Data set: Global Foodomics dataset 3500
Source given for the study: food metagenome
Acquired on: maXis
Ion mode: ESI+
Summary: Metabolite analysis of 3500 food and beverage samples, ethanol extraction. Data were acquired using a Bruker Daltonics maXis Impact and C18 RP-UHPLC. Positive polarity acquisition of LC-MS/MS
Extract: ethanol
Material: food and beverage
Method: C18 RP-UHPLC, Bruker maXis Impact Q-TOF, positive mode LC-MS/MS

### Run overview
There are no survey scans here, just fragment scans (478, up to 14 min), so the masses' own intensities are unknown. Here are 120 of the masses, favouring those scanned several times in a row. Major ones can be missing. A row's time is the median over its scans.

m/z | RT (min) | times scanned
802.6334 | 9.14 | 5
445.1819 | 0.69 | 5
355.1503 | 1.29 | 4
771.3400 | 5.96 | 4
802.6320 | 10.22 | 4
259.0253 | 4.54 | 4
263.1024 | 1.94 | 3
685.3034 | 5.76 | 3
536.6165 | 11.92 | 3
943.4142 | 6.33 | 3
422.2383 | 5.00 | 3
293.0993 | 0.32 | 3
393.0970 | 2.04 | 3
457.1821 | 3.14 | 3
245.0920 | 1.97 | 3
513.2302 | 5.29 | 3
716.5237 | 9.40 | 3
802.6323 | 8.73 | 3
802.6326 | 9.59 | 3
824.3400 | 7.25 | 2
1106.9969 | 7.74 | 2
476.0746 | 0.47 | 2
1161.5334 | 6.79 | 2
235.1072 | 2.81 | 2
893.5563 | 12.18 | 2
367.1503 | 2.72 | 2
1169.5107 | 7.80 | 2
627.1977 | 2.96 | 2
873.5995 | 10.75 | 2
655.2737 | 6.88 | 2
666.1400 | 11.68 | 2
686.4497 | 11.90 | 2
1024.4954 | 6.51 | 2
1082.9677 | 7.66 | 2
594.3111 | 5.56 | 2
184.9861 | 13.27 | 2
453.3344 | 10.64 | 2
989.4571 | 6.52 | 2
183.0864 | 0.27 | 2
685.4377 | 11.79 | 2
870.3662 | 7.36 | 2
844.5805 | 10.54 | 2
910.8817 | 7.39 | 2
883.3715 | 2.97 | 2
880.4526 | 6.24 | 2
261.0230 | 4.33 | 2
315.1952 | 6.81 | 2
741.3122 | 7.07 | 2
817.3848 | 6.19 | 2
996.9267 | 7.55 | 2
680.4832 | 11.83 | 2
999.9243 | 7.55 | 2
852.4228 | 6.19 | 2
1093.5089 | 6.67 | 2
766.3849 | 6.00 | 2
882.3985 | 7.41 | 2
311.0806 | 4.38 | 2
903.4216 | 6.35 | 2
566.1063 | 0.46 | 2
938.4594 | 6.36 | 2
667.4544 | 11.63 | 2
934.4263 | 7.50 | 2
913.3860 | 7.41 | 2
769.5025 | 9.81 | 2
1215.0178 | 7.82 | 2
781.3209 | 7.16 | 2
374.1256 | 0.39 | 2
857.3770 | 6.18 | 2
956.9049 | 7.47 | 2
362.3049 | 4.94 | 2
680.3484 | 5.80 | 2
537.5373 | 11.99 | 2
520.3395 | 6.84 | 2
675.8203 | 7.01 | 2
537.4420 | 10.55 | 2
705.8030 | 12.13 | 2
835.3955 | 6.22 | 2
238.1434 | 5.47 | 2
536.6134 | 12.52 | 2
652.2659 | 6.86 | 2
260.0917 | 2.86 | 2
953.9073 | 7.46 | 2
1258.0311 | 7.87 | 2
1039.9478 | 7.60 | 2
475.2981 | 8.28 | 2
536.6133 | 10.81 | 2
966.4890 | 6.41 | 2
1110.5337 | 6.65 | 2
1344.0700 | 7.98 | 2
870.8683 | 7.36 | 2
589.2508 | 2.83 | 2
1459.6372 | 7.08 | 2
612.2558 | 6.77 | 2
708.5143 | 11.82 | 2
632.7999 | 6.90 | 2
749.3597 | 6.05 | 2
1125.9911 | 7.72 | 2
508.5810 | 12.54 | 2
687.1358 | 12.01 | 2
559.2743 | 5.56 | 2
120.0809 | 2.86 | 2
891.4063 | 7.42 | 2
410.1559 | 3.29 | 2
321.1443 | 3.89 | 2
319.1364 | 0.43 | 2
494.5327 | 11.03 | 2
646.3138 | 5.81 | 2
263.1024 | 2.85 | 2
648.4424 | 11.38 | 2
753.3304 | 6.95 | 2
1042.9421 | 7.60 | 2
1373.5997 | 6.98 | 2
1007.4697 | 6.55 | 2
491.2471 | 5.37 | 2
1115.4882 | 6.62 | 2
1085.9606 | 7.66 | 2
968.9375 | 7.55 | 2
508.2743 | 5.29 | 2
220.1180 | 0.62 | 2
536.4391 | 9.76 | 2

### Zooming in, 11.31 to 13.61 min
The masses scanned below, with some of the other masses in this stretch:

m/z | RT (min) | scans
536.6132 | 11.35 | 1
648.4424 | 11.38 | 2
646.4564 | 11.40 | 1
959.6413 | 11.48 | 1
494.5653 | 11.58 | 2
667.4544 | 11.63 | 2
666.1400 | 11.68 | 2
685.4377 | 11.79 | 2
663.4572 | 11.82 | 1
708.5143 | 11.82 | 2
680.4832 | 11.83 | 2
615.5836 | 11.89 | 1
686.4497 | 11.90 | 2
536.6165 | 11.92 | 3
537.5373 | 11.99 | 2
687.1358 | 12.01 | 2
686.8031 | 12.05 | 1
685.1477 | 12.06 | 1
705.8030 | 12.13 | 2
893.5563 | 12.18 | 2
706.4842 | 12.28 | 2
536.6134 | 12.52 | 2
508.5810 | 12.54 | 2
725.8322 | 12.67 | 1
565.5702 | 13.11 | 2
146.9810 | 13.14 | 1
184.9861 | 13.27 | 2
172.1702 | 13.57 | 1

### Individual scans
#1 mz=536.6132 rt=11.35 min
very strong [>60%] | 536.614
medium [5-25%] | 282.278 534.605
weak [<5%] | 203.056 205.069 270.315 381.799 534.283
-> Tentative composition C37H78N+. This scan alone may not settle the call.

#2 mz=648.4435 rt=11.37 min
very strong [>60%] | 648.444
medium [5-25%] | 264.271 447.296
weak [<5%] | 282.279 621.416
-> Tentative composition C39H63NNaO3S+. This scan alone may not settle the call.

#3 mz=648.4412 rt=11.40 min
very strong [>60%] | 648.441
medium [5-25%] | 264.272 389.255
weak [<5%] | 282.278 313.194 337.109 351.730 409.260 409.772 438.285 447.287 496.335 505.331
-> Tentative composition C39H63NNaO3S+. This scan alone may not settle the call.

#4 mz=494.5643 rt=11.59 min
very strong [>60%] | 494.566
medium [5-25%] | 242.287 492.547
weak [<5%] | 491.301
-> Tentative composition C34H72N+. This scan alone may not settle the call.

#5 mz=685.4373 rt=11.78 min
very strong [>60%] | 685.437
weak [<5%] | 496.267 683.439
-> Tentative composition C42H63NaO4P+. This ion alone may not settle the call.

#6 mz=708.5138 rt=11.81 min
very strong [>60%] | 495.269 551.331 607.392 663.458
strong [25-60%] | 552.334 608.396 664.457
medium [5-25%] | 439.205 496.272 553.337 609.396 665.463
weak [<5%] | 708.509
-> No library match. Ranked ion formulas (unconfirmed): C51H66NO+ 0.19. Mass differences fit C2H7N to 663.458.

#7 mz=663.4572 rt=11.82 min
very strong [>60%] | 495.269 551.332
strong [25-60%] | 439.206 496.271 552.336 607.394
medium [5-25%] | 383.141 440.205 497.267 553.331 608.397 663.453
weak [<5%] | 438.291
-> [M+H]+ of C42H63O4P, probably Tris(2,4-di-tert-butylphenyl)phosphate, CC(C)(C)c1ccc(OP(=O)(Oc2ccc(C(C)(C)C)cc2C(C)(C)C)Oc2ccc(C(C)(C)C)cc2C(C)(C)C)c(C(C)(C)C)c1.

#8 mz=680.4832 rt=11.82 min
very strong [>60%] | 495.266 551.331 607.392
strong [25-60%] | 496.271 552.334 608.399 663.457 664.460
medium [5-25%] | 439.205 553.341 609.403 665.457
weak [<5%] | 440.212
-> Appears at about the same time as scan 7, and the two masses fit one molecule, C42H63O4P, as [M+H]+ there and [M+NH4]+ here. [M+NH4]+ of C42H63O4P, probably Tris(2,4-di-tert-butylphenyl)phosphate, CC(C)(C)c1ccc(OP(=O)(Oc2ccc(C(C)(C)C)cc2C(C)(C)C)Oc2ccc(C(C)(C)C)cc2C(C)(C)C)c(C(C)(C)C)c1. Confidence 0.80. Class: Organic phosphoric acids and derivatives.
Ranked candidates for C42H63O4P [M+NH4]+:
  Tris(2,4-di-tert-butylphenyl)phosphate, CC(C)(C)c1ccc(OP(=O)(Oc2ccc(C(C)(C)C)cc2C(C)(C)C)Oc2ccc(C(C)(C)C)cc2C(C)(C)C)c(C(C)(C)C)c1, p=80%
  none of these, p=20%
Peaks:
  608.399 C38H57O4P+•
  607.392 C38H56O4P+ loss of C4H11N
  551.331 C34H48O4P+
  495.266 C30H40O4P+
  439.205 C26H32O4P+

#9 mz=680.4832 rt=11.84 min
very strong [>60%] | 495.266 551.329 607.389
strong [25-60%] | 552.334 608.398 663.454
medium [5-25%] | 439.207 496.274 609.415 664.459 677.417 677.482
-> Comes out with scan 7, and together they fit one molecule, C42H63O4P, as [M+H]+ there and [M+NH4]+ here. [M+NH4]+ of C42H63O4P, probably Tris(2,4-di-tert-butylphenyl)phosphate, CC(C)(C)c1ccc(OP(=O)(Oc2ccc(C(C)(C)C)cc2C(C)(C)C)Oc2ccc(C(C)(C)C)cc2C(C)(C)C)c(C(C)(C)C)c1. Confidence 0.80. Class: Organic phosphoric acids and derivatives.
Ranked candidates for C42H63O4P [M+NH4]+:
  Tris(2,4-di-tert-butylphenyl)phosphate, CC(C)(C)c1ccc(OP(=O)(Oc2ccc(C(C)(C)C)cc2C(C)(C)C)Oc2ccc(C(C)(C)C)cc2C(C)(C)C)c(C(C)(C)C)c1, p=80%
  none of these, p=20%
Peaks:
  663.454 C42H64O4P+ loss of NH3
  608.398 C38H57O4P+•
  551.329 C34H48O4P+
  496.274 C30H41O4P+•
  495.266 C30H40O4P+

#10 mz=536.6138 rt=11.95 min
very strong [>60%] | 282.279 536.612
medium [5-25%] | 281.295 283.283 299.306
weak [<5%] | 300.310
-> Tentative composition C37H78N+. Some main peaks are unassigned, so the spectrum may be mixed.

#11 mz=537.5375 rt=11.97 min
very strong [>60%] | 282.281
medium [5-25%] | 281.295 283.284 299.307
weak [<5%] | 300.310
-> Ion formula C34H69N2O2+; adduct and structure open.

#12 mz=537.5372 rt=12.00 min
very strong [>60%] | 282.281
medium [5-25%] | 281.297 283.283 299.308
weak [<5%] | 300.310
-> Tentative composition C34H69N2O2+. This scan alone may not settle the call.

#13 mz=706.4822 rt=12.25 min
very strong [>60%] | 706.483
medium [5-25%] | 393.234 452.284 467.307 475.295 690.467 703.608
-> Tentative composition C40H69NO7P+. This scan alone may not settle the call.

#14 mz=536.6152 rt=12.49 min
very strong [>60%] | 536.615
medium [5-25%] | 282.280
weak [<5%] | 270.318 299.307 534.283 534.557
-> Tentative composition C37H78N+. This scan alone may not settle the call.

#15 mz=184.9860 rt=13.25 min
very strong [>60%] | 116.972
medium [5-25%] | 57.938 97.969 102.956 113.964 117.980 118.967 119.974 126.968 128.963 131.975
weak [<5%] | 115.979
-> Likely inorganic or metal-containing ion. Confidence 0.80.

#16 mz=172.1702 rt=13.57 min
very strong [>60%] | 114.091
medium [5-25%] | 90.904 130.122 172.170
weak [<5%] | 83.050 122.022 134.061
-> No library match. Ranked ion formulas (unconfirmed): C10H22NO+ 0.11. By mass alone: 114.091 C6H12NO+.

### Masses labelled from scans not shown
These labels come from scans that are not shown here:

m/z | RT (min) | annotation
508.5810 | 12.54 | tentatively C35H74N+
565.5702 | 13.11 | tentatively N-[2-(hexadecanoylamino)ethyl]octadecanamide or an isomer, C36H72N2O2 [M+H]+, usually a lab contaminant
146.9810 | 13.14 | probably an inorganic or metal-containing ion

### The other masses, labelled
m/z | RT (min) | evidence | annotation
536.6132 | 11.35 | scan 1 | tentatively C37H78N+
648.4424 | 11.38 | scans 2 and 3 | tentatively C39H63NNaO3S+
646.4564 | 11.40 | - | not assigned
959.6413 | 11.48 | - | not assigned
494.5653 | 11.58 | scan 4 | tentatively C34H72N+
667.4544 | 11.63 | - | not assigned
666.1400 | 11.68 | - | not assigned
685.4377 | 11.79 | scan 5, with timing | probably [M+Na]+ of the molecule that gives 663.4572 (likely Tris(2,4-di-tert-butylphenyl)phosphate), usually a lab contaminant
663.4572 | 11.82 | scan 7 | likely Tris(2,4-di-tert-butylphenyl)phosphate, C42H63O4P [M+H]+, usually a lab contaminant
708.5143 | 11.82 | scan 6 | not assigned
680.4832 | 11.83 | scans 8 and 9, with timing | probably [M+NH4]+ of the molecule that gives 663.4572 (likely Tris(2,4-di-tert-butylphenyl)phosphate), usually a lab contaminant
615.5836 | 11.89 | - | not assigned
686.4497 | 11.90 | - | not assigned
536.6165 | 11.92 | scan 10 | tentatively C37H78N+ (the spectrum may be mixed)
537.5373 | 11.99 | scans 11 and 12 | probably C34H69N2O2+
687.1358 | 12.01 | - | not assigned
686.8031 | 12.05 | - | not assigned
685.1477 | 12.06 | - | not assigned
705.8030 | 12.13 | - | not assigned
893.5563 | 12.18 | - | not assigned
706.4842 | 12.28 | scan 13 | tentatively C40H69NO7P+
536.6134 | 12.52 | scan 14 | tentatively C37H78N+
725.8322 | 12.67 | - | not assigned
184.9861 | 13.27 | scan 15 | probably an inorganic or metal-containing ion
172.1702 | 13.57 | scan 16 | not assigned

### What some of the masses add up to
- At 11.82 min, 3 masses probably come from one molecule, likely Tris(2,4-di-tert-butylphenyl)phosphate (C42H63O4P), usually a lab contaminant: 663.4572 [M+H]+, 685.4377 [M+Na]+ and 680.4832 [M+NH4]+.